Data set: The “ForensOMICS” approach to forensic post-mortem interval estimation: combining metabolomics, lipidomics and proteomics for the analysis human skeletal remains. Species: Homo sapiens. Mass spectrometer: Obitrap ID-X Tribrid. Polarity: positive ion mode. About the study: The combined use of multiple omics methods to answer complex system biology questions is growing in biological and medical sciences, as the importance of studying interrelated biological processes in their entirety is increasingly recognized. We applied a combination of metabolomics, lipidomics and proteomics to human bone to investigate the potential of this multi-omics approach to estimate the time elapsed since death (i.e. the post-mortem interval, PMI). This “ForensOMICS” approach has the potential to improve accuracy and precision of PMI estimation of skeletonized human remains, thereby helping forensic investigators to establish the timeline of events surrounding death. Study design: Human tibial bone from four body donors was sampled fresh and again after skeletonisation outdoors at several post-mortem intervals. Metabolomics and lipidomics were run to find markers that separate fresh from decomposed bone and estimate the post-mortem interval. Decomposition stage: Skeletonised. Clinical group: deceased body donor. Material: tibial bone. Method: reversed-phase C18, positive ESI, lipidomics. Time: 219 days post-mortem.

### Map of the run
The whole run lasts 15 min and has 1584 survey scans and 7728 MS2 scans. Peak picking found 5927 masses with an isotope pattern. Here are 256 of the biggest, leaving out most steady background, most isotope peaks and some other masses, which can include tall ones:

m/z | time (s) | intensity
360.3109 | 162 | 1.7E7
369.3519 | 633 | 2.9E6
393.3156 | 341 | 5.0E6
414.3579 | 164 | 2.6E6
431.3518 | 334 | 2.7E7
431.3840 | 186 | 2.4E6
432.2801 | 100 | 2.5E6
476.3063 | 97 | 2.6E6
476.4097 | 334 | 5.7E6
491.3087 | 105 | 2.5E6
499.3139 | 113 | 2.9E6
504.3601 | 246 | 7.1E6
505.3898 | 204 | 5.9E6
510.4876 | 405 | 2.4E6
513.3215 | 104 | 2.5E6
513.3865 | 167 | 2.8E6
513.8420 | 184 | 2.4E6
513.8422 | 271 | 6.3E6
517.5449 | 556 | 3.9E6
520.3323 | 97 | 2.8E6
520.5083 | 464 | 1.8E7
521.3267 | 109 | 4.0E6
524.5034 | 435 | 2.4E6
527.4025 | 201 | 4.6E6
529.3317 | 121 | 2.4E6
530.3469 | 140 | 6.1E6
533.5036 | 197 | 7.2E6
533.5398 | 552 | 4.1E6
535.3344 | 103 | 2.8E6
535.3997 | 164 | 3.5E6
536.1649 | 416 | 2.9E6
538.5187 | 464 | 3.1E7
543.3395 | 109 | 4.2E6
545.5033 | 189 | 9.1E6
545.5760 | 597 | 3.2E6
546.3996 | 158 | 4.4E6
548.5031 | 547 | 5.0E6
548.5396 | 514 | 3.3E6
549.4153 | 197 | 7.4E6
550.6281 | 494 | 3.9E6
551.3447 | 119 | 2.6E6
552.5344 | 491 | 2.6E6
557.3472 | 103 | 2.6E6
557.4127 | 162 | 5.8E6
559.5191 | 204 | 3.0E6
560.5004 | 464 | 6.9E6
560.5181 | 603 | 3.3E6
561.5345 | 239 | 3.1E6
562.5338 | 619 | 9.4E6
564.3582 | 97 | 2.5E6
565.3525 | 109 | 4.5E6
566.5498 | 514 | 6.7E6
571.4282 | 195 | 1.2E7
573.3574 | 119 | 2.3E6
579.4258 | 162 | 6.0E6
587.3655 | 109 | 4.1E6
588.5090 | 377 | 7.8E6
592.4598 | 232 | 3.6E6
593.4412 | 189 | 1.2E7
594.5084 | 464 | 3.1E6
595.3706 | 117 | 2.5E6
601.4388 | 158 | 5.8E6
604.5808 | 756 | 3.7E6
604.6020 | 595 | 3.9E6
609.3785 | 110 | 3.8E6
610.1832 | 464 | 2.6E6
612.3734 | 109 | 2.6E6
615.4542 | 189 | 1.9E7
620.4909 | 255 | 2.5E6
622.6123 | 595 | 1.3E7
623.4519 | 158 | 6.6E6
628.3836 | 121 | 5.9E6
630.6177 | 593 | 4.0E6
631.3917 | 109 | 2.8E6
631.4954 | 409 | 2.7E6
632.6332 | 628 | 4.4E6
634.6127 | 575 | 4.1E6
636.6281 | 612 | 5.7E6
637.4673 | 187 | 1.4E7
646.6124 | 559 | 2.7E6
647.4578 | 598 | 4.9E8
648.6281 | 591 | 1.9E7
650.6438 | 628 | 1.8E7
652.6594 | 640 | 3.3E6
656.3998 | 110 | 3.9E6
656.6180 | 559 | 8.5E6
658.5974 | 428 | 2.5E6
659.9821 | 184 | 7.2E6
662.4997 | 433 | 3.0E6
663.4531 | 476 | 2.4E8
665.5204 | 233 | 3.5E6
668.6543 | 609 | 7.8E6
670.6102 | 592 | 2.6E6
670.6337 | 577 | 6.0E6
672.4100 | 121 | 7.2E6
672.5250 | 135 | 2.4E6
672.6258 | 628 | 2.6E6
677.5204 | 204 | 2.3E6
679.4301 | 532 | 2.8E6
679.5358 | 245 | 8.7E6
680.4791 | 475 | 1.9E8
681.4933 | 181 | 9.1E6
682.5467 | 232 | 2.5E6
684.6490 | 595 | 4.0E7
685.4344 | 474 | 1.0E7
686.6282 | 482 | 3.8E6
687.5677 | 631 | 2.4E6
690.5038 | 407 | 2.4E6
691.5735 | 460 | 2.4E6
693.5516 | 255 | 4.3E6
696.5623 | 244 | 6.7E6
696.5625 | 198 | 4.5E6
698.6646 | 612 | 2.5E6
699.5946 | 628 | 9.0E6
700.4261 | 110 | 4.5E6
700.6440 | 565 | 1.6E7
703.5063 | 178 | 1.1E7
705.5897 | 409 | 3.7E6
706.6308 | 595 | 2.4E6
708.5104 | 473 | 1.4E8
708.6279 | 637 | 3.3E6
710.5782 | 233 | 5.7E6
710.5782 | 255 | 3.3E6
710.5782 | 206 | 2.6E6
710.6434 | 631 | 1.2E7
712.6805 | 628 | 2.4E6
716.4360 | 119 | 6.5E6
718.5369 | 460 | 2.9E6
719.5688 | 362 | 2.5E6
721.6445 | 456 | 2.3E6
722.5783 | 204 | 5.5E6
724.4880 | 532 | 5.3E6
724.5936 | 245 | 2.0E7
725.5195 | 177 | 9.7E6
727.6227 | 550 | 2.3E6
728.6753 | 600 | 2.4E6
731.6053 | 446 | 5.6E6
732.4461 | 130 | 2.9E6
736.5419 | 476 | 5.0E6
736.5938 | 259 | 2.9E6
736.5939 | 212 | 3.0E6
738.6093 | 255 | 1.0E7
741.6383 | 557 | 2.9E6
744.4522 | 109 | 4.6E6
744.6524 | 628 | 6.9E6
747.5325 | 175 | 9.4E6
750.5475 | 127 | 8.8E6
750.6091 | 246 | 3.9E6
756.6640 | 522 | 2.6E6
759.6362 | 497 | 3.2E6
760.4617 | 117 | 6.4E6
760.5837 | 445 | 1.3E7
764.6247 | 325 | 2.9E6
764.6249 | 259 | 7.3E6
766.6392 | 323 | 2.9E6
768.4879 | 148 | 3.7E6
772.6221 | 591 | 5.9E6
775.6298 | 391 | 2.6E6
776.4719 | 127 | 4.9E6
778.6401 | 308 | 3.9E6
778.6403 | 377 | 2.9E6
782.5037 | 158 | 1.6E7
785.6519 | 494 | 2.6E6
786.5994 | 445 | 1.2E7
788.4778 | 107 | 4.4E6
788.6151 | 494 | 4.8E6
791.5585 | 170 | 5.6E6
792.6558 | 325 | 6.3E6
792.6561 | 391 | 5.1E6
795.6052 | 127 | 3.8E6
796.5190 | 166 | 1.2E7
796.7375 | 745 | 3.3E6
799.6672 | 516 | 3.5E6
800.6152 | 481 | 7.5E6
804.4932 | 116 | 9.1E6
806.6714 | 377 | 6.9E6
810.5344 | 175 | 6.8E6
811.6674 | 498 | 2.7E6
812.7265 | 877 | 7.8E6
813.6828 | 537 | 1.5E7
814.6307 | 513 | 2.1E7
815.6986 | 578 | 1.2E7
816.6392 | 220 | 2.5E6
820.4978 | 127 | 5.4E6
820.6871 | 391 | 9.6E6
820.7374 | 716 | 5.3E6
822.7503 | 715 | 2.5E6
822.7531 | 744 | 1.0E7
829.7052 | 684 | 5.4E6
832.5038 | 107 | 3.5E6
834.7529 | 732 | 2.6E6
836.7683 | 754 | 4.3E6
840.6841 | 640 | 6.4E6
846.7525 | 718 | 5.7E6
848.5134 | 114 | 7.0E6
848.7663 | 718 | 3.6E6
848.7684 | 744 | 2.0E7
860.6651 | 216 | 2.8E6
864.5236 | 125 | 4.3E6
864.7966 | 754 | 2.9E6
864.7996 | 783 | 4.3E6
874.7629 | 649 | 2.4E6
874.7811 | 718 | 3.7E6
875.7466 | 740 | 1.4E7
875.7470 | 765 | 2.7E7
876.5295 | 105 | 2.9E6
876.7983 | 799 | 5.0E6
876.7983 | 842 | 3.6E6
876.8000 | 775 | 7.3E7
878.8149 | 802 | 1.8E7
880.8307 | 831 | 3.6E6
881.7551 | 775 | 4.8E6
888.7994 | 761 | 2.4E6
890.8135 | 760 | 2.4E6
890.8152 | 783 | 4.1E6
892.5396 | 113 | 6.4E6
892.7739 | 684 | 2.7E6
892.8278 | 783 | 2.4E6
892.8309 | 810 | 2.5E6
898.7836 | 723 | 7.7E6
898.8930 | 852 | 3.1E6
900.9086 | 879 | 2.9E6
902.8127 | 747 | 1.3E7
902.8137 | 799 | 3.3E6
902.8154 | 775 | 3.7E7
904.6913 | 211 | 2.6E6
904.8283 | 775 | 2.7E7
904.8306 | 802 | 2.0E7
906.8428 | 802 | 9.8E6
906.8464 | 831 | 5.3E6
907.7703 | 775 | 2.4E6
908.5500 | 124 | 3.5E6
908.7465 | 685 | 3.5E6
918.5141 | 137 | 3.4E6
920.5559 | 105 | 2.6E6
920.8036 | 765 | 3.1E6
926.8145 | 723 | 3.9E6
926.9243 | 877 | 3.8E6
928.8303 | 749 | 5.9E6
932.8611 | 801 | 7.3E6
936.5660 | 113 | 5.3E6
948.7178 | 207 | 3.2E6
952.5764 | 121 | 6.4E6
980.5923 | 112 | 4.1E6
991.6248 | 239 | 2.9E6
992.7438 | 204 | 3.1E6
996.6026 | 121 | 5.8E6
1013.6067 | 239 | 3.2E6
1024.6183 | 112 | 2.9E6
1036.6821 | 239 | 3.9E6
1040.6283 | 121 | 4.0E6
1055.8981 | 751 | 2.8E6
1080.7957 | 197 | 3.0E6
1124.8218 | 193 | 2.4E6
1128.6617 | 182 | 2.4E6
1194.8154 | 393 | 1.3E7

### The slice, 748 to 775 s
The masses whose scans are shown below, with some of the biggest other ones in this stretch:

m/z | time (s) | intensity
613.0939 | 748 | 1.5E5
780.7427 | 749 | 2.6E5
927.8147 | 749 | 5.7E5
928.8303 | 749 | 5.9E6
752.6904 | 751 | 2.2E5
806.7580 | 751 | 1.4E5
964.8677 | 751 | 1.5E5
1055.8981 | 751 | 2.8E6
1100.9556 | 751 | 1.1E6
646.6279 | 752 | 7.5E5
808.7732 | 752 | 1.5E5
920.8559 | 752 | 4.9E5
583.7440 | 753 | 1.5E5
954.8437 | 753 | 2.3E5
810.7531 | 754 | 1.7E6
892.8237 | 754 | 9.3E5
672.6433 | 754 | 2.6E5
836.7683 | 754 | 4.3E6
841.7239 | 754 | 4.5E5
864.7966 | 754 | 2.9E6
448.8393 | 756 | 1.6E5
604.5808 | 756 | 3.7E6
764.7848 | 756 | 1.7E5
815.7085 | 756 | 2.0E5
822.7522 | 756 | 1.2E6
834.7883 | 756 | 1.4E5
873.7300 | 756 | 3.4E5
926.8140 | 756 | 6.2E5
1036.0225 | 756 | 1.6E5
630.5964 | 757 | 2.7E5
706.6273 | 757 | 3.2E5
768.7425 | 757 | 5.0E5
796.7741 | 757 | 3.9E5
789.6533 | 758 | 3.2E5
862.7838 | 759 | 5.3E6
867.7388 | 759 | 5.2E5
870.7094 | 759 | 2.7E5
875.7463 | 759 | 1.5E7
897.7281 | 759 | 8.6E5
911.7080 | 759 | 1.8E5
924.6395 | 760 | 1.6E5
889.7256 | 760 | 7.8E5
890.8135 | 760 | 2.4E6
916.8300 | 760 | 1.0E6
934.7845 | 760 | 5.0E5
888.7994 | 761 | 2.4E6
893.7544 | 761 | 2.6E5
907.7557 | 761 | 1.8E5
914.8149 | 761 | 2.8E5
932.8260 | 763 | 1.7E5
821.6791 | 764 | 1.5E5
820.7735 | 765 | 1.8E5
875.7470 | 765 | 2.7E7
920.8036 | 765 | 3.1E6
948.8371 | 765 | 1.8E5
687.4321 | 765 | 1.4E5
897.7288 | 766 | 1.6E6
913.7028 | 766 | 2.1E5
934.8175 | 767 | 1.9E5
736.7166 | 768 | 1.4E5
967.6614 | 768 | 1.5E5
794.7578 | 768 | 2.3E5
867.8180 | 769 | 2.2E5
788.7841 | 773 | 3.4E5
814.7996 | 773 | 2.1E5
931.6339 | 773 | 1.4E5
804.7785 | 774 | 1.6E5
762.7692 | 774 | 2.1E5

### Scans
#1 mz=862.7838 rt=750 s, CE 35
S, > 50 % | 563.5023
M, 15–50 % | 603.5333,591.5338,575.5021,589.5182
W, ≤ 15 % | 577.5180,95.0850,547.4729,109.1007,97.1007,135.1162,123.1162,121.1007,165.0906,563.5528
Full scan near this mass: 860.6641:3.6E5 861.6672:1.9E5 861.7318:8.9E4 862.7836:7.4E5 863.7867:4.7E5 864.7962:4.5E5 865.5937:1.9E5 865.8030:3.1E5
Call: [M+NH4]+ of TG 51:2, C54H100O6 (rule-based lipid annotation).
Annotated peaks:
603.5333 C39H71O4+
591.5338 C38H71O4+
589.5182 C38H69O4+
577.5180 C37H69O4+
575.5021 C37H67O4+
563.5023 C36H67O4+
165.0906 C10H13O2+
135.1162 C10H15+
123.1162 C9H15+
121.1007 C9H13+
109.1007 C8H13+
97.1007 C7H13+
95.0850 C7H11+

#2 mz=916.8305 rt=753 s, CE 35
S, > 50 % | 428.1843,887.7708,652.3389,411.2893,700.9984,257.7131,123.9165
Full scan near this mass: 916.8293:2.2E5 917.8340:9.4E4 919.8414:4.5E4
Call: Ion formula probably C58H110NO6+. Much of the strong signal is not assigned to this ion.

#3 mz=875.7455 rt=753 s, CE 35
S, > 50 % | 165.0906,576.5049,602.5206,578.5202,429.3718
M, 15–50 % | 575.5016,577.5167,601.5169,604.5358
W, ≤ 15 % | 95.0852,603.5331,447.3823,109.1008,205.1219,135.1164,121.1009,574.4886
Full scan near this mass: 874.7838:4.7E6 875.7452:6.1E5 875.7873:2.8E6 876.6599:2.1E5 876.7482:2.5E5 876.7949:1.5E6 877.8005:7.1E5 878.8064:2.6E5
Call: Fragments with one fitting formula: 135.1164 C10H15+, 109.1008 C8H13+, 95.0852 C7H11+. No confident formula. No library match. The spectrum may be mixed.

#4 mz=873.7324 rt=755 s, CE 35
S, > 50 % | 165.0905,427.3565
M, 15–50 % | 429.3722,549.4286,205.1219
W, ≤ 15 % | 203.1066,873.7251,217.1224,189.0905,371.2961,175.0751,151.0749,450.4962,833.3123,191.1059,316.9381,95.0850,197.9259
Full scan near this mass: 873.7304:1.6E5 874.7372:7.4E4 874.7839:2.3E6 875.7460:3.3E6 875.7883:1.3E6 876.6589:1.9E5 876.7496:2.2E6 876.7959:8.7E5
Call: Ion formula probably C58H97O5+. Confidence 0.57.
Annotated peaks:
873.7251 C58H97O5+ precursor
549.4286 C37H57O3+
429.3722 C29H49O2+
427.3565 C29H47O2+
217.1224 C14H17O2+
205.1219 C13H17O2+
203.1066 C13H15O2+
191.1059 C12H15O2+
189.0905 C12H13O2+
175.0751 C11H11O2+
165.0905 C10H13O2+
151.0749 C9H11O2+
95.0850 C7H11+

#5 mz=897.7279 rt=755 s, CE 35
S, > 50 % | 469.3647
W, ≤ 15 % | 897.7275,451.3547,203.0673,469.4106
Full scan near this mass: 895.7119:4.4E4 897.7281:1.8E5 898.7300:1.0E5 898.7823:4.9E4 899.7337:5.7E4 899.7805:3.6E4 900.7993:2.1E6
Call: Ion formula probably C55H102KO6+.
Annotated peaks:
897.7275 C55H102KO6+ precursor
203.0673 C7H16KO4+

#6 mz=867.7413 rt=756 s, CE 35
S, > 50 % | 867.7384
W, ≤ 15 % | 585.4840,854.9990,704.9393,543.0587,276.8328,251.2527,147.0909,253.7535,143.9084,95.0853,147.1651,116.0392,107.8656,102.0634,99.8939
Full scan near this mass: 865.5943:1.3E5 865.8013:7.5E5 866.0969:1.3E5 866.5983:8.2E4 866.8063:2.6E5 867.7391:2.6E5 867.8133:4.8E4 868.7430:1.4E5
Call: Appears at about the same time as scan 1, and the two masses fit one molecule, C54H100O6, as [M+NH4]+ there and [M+Na]+ here. Going by this scan only: Ion formula probably C56H99O6+. This scan alone may not settle the call.

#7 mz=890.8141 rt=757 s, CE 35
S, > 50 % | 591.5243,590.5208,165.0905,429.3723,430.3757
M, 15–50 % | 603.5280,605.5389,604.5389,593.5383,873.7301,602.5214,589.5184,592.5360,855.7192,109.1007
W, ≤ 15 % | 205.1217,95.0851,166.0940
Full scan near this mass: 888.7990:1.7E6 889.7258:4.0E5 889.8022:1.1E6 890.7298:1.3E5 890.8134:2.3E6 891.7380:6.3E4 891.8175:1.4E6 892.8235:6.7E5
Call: Ion formula probably C56H108NO6+.

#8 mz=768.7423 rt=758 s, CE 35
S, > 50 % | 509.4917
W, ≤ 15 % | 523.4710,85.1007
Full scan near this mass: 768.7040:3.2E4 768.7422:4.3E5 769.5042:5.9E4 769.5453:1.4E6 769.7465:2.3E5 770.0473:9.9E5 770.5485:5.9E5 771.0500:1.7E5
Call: C48H98NO5+; most likely C48H94O5 as [M+NH4]+. No structure assigned. Confidence 1.00. Class: Glycerolipids.
Annotated peaks:
509.4917 C33H65O3+
85.1007 C6H13+

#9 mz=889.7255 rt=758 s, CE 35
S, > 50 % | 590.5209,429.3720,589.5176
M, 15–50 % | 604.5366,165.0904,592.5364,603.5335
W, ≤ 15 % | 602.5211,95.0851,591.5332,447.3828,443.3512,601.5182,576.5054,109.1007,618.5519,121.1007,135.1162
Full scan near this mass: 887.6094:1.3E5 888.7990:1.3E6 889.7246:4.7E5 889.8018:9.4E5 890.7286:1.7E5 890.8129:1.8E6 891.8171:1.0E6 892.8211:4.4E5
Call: Fragments with one fitting formula: 121.1007 C9H13+, 109.1007 C8H13+, 95.0851 C7H11+. No confident formula. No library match. The spectrum may be mixed.

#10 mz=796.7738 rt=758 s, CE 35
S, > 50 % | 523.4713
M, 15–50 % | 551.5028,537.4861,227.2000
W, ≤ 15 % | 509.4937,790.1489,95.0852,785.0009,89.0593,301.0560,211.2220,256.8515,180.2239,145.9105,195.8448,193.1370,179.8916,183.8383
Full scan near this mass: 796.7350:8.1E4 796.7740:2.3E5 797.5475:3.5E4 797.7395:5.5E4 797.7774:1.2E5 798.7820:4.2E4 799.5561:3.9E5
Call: Ion formula probably C50H102NO5+. Much of the strong signal is not assigned to this ion.

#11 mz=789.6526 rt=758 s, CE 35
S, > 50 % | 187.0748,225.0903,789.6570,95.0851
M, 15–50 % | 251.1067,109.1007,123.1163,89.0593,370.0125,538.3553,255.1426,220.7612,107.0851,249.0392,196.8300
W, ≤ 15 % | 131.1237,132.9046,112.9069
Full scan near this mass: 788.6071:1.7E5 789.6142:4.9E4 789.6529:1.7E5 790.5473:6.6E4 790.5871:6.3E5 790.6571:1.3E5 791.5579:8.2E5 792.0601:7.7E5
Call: Fragments with one fitting formula: 123.1163 C9H15+, 109.1007 C8H13+, 107.0851 C8H11+, 95.0851 C7H11+, 89.0593 C4H9O2+. No confident formula. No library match.

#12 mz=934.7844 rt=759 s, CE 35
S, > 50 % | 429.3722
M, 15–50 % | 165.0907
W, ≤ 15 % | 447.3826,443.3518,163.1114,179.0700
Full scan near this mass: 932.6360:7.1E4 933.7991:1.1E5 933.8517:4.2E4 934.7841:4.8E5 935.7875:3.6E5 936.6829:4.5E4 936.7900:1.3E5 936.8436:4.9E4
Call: Tentatively Cc1c(C)c2c(c(C)c1O)CC(CC(=O)OC1Cc3c(C)c(O)c(C)c(C)c3OC1(C)CCCC(C)CCCC(C)CCCC(C)C)C(C)(CCCC(C)CCCC(C)CCCC(C)C)O2 or a related isomer (C60H100O6, [M+NH4]+). Confidence 0.51. Class: Prenol lipids.
Possible structures for C60H100O6 [M+NH4]+ (probability):
Cc1c(C)c2c(c(C)c1O)CC(CC(=O)OC1Cc3c(C)c(O)c(C)c(C)c3OC1(C)CCCC(C)CCCC(C)CCCC(C)C)C(C)(CCCC(C)CCCC(C)CCCC(C)C)O2, p=46%
not listed, p=54%
Annotated peaks:
447.3826 C29H51O3+
443.3518 C29H47O3+
429.3722 C29H49O2+
179.0700 C10H11O3+
165.0907 C10H13O2+
163.1114 C11H15O+

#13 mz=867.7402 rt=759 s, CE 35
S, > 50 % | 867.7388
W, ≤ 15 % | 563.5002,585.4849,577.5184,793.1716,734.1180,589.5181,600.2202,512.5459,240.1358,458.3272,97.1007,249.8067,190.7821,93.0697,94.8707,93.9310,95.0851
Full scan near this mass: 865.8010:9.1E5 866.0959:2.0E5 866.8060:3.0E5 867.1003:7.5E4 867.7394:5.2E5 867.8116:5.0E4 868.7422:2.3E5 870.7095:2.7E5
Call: Comes out with scan 1, and the two masses fit one molecule, C54H100O6, as [M+NH4]+ there and [M+Na]+ here. Going by this scan only: Ion formula probably C56H99O6+. This scan alone may not settle the call. Confidence 0.73.
Annotated peaks:
867.7388 C56H99O6+ precursor
589.5181 C38H69O4+
585.4849 C38H65O4+
577.5184 C37H69O4+
563.5002 C36H67O4+
240.1358 C13H20O4+•
97.1007 C7H13+
95.0851 C7H11+
93.0697 C7H9+

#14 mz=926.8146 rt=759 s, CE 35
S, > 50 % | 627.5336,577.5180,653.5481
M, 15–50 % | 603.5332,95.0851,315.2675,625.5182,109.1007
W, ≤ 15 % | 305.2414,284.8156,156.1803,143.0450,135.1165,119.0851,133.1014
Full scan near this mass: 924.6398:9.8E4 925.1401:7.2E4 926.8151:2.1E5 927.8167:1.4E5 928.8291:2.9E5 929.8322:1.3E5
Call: Ion formula probably C59H108NO6+.
Annotated peaks:
653.5481 C43H73O4+
627.5336 C41H71O4+
625.5182 C41H69O4+
603.5332 C39H71O4+
577.5180 C37H69O4+
315.2675 C22H35O+
135.1165 C10H15+
119.0851 C9H11+
109.1007 C8H13+
95.0851 C7H11+

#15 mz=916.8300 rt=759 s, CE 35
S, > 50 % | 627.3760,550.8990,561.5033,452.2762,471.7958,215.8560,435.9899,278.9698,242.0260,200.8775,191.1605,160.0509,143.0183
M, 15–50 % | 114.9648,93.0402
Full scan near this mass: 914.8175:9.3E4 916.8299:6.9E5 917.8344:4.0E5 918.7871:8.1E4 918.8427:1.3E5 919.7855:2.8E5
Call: Ion formula probably C58H110NO6+. This scan alone may not settle the call. Much of the strong signal is not assigned to this ion.

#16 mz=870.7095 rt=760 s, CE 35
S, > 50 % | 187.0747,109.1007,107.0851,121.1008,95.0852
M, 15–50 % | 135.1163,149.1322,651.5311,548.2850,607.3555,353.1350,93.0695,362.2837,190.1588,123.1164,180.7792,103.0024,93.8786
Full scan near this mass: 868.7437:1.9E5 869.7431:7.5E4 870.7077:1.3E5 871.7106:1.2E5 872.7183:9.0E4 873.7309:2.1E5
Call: Fragments with one fitting formula: 149.1322 C11H17+, 135.1163 C10H15+, 123.1164 C9H15+, 121.1008 C9H13+, 109.1007 C8H13+, 107.0851 C8H11+, 103.0024 C3H3O4+, 95.0852 C7H11+, 93.0695 C7H9+. No confident formula. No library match.

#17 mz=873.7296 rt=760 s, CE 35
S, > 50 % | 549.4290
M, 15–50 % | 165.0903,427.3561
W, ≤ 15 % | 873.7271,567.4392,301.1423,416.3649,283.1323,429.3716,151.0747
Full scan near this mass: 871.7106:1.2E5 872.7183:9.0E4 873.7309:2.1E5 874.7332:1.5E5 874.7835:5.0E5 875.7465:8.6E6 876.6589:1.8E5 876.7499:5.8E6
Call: Ion formula probably C58H97O5+. This scan alone may not settle the call. Confidence 0.70.
Annotated peaks:
873.7271 C58H97O5+ precursor
567.4392 C37H59O4+
549.4290 C37H57O3+
429.3716 C29H49O2+
427.3561 C29H47O2+
301.1423 C18H21O4+
283.1323 C18H19O3+
165.0903 C10H13O2+
151.0747 C9H11O2+

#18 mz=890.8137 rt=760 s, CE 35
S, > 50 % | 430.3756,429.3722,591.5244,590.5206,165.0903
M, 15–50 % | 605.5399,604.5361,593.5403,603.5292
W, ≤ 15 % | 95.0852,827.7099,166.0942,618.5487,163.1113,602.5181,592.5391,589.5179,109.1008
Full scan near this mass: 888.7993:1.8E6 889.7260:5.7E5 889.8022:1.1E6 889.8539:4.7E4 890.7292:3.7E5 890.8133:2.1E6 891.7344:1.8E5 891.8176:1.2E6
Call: Ion formula probably C56H108NO6+.

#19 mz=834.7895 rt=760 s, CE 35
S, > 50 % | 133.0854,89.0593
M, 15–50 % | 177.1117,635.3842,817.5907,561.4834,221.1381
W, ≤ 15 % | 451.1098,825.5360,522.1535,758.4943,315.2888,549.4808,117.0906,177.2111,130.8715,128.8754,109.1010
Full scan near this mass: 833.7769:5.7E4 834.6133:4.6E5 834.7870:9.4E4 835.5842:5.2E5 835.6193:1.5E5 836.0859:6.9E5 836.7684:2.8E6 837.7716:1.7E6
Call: Ion formula probably C53H104NO5+. Confidence 0.55. The spectrum may be mixed.
Annotated peaks:
315.2888 C19H39O3+
117.0906 C6H13O2+
109.1010 C8H13+

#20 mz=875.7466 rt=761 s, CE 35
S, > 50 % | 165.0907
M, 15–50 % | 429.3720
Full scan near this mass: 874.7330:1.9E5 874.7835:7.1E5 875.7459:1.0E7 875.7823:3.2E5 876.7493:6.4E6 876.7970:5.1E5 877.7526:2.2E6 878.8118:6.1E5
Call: Ion formula probably C58H99O5+. Another ion of the same compound would help confirm this. Confidence 0.67.
Annotated peaks:
429.3720 C29H49O2+
165.0907 C10H13O2+

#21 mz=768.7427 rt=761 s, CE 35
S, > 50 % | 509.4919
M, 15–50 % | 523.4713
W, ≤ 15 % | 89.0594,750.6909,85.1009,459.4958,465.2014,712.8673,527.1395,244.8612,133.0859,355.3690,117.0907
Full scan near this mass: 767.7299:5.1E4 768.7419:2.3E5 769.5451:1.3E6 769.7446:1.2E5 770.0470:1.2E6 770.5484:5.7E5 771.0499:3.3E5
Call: Fragments with one fitting formula: 89.0594 C4H9O2+, 85.1009 C6H13+. No confident formula. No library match.

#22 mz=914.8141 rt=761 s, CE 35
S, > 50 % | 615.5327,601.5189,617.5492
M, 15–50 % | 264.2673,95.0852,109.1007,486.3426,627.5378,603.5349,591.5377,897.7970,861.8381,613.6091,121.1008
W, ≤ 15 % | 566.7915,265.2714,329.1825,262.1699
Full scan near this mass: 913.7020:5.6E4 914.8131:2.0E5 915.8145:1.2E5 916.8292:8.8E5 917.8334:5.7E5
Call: The ion is C58H108NO6+. Confidence 0.98. Class: Glycerolipids.
Annotated peaks:
617.5492 C40H73O4+
615.5327 C40H71O4+
613.6091 C39H81O4+
603.5349 C39H71O4+
601.5189 C39H69O4+
329.1825 C16H27NO6+•
264.2673 C18H34N+
262.1699 C20H22+•
121.1008 C9H13+
109.1007 C8H13+
95.0852 C7H11+

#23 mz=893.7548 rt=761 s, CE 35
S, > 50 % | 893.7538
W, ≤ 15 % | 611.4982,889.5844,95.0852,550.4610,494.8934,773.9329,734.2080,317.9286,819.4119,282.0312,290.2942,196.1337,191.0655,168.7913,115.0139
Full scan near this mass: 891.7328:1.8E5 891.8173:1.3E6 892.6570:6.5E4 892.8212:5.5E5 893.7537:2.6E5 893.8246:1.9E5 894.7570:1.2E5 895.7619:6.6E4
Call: The ion is C58H101O6+. This scan alone may not settle the call.

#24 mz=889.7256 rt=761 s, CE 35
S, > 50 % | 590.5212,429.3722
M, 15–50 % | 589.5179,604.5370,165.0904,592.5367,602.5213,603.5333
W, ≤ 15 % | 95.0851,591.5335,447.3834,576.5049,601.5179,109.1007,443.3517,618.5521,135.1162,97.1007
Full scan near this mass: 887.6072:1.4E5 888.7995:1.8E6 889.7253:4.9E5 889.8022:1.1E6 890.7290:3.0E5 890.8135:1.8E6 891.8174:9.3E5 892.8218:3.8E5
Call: Fragments with one fitting formula: 135.1162 C10H15+, 109.1007 C8H13+, 97.1007 C7H13+, 95.0851 C7H11+. No confident formula. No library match. The spectrum may be mixed.

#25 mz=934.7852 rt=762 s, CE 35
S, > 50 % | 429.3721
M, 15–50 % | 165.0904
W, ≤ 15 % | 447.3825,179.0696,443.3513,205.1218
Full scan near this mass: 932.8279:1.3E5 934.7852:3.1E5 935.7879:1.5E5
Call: Tentatively Cc1c(C)c2c(c(C)c1O)CC(CC(=O)OC1Cc3c(C)c(O)c(C)c(C)c3OC1(C)CCCC(C)CCCC(C)CCCC(C)C)C(C)(CCCC(C)CCCC(C)CCCC(C)C)O2 or a related isomer (C60H100O6, [M+NH4]+). Confidence 0.51. Class: Prenol lipids.
Possible structures for C60H100O6 [M+NH4]+ (probability):
Cc1c(C)c2c(c(C)c1O)CC(CC(=O)OC1Cc3c(C)c(O)c(C)c(C)c3OC1(C)CCCC(C)CCCC(C)CCCC(C)C)C(C)(CCCC(C)CCCC(C)CCCC(C)C)O2, p=46%
not listed, p=54%
Annotated peaks:
447.3825 C29H51O3+
443.3513 C29H47O3+
429.3721 C29H49O2+
205.1218 C13H17O2+
179.0696 C10H11O3+
165.0904 C10H13O2+

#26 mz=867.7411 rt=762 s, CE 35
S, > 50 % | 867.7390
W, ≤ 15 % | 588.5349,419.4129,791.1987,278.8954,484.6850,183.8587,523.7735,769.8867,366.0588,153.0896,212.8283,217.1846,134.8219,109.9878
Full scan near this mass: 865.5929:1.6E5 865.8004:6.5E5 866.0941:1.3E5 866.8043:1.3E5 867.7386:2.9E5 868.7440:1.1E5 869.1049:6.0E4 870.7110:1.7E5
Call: This mass peaks at the same time as that of scan 1, and together they fit one molecule, C54H100O6, as [M+NH4]+ there and [M+Na]+ here. From this scan alone: Ion formula probably C56H99O6+. This scan alone may not settle the call.

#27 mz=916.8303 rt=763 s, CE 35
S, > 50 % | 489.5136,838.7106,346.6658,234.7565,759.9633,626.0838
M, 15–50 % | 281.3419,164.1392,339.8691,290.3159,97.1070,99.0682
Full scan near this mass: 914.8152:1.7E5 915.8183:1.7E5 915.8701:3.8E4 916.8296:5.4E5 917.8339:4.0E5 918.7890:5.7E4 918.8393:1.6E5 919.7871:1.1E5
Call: Ion formula probably C58H110NO6+. This scan alone may not settle the call. Much of the strong signal is not assigned to this ion.

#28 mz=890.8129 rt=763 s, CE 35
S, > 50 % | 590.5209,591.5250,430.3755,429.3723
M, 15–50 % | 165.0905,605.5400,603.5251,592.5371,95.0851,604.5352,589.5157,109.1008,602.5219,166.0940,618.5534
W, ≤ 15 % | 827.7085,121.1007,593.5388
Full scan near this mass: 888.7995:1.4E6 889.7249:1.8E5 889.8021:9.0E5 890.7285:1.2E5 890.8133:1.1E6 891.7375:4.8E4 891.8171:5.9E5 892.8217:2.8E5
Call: Ion formula probably C56H108NO6+.

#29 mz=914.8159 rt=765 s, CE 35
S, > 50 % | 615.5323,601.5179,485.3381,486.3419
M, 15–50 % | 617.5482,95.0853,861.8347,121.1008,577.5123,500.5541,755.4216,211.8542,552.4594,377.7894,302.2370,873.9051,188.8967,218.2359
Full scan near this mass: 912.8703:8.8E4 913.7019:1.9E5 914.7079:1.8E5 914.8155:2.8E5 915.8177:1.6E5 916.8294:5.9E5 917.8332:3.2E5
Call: [M+NH4]+ of TG 55:4, C58H104O6 (rule-based lipid annotation).
Annotated peaks:
617.5482 C40H73O4+
615.5323 C40H71O4+
601.5179 C39H69O4+
552.4594 C33H62NO5+
121.1008 C9H13+
95.0853 C7H11+

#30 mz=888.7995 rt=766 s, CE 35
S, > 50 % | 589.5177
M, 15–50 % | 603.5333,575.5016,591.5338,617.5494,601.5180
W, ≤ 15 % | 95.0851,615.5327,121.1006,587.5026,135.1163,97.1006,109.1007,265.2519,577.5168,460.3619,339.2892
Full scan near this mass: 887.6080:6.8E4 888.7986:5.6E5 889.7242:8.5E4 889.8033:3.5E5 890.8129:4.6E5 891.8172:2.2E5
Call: [M+NH4]+ of TG 53:3, C56H102O6 (rule-based lipid annotation).
Annotated peaks:
617.5494 C40H73O4+
615.5327 C40H71O4+
603.5333 C39H71O4+
601.5180 C39H69O4+
591.5338 C38H71O4+
589.5177 C38H69O4+
587.5026 C38H67O4+
577.5168 C37H69O4+
575.5016 C37H67O4+
460.3619 C25H50NO6+
339.2892 C21H39O3+
265.2519 C18H33O+
135.1163 C10H15+
121.1006 C9H13+
109.1007 C8H13+
97.1006 C7H13+
95.0851 C7H11+

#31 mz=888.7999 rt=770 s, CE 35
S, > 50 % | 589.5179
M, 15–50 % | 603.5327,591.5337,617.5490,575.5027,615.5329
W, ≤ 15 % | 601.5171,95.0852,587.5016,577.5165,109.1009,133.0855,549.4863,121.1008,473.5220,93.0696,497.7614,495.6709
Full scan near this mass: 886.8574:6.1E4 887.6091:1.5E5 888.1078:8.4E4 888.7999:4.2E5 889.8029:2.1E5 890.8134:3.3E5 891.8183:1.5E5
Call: triacylglycerol; TG 53:3; C56H102O6; [M+NH4]+.
Annotated peaks:
617.5490 C40H73O4+
615.5329 C40H71O4+
603.5327 C39H71O4+
601.5171 C39H69O4+
591.5337 C38H71O4+
589.5179 C38H69O4+
587.5016 C38H67O4+
577.5165 C37H69O4+
575.5027 C37H67O4+
549.4863 C35H65O4+
121.1008 C9H13+
109.1009 C8H13+
95.0852 C7H11+
93.0696 C7H9+

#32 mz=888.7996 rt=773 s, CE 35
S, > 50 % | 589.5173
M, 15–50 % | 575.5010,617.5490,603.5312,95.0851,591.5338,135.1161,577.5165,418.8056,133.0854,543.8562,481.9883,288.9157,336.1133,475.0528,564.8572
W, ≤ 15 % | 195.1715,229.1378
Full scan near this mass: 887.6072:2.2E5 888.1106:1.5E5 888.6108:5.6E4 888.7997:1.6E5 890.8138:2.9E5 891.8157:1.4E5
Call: C56H106NO6+; most likely C56H102O6 as [M+NH4]+. No structure assigned. Confidence 1.00. Class: Glycerolipids.
Annotated peaks:
617.5490 C40H73O4+
603.5312 C39H71O4+
591.5338 C38H71O4+
589.5173 C38H69O4+
577.5165 C37H69O4+
575.5010 C37H67O4+
135.1161 C10H15+
95.0851 C7H11+

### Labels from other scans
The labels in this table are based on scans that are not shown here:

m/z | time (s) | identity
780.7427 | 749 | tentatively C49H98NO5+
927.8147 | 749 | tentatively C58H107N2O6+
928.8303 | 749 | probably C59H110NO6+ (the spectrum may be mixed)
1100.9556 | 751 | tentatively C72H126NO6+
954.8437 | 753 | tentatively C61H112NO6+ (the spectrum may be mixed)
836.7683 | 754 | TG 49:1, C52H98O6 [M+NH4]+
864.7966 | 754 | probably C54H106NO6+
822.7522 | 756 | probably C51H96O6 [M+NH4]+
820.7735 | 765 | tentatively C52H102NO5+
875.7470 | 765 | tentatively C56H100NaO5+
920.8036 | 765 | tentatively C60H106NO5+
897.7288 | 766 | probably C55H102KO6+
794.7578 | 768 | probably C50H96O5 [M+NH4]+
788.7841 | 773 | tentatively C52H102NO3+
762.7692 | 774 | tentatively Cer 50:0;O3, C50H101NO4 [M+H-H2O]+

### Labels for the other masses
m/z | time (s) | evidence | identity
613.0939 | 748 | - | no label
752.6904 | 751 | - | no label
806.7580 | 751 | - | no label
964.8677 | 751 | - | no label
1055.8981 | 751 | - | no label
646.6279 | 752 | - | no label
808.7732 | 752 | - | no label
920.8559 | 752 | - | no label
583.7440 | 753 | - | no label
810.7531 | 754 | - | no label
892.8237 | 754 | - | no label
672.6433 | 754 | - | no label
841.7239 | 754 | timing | probably [M+Na]+ of the molecule that gives 836.7683 (TG 49:1)
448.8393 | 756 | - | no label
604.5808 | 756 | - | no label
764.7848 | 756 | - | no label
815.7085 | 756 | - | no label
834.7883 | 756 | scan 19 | tentatively C53H104NO5+ (the spectrum may be mixed)
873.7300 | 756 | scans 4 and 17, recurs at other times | tentatively C58H97O5+ (perhaps background, or a peak's tail)
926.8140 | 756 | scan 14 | tentatively C59H108NO6+
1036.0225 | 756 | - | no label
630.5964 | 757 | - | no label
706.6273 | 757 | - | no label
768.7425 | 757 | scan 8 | probably C48H94O5 [M+NH4]+
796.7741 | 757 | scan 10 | tentatively C50H102NO5+ (the spectrum may be mixed)
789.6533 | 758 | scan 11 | no label
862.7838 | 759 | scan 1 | TG 51:2, C54H100O6 [M+NH4]+
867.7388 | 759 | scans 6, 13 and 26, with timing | tentatively C56H99O6+, though it may just be [M+Na]+ of the molecule that gives 862.7838 (TG 51:2)
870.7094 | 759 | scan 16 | no label
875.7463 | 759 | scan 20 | tentatively C58H99O5+
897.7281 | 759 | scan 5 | tentatively C55H102KO6+
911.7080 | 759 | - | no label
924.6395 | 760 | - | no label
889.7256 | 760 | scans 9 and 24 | no label
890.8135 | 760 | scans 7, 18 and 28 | tentatively C56H108NO6+
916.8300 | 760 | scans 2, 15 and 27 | tentatively C58H110NO6+ (the spectrum may be mixed)
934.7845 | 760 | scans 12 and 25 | tentatively Cc1c(C)c2c(c(C)c1O)CC(CC(=O)OC1Cc3c(C)c(O)c(C)c(C)c3OC1(C)CCCC(C)CCCC(C)CCCC(C)C)C(C)(CCCC(C)CCCC(C)CCCC(C)C)O2 or an isomer, C60H100O6 [M+NH4]+
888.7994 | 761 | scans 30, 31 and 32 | TG 53:3, C56H102O6 [M+NH4]+
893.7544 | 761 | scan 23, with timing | probably C58H101O6+, though it may just be [M+Na]+ of the molecule that gives 888.7994 (TG 53:3)
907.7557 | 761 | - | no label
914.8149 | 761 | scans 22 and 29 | TG 55:4, C58H104O6 [M+NH4]+
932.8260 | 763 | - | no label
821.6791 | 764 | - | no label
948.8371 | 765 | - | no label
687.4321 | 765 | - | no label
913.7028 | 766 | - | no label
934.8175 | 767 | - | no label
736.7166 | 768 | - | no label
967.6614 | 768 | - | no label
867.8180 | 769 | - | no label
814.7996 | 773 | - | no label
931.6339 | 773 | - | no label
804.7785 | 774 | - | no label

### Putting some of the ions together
- At 754 s, 2 masses probably come from one molecule, TG 49:1 (C52H98O6): 836.7683 [M+NH4]+ and 841.7239 [M+Na]+.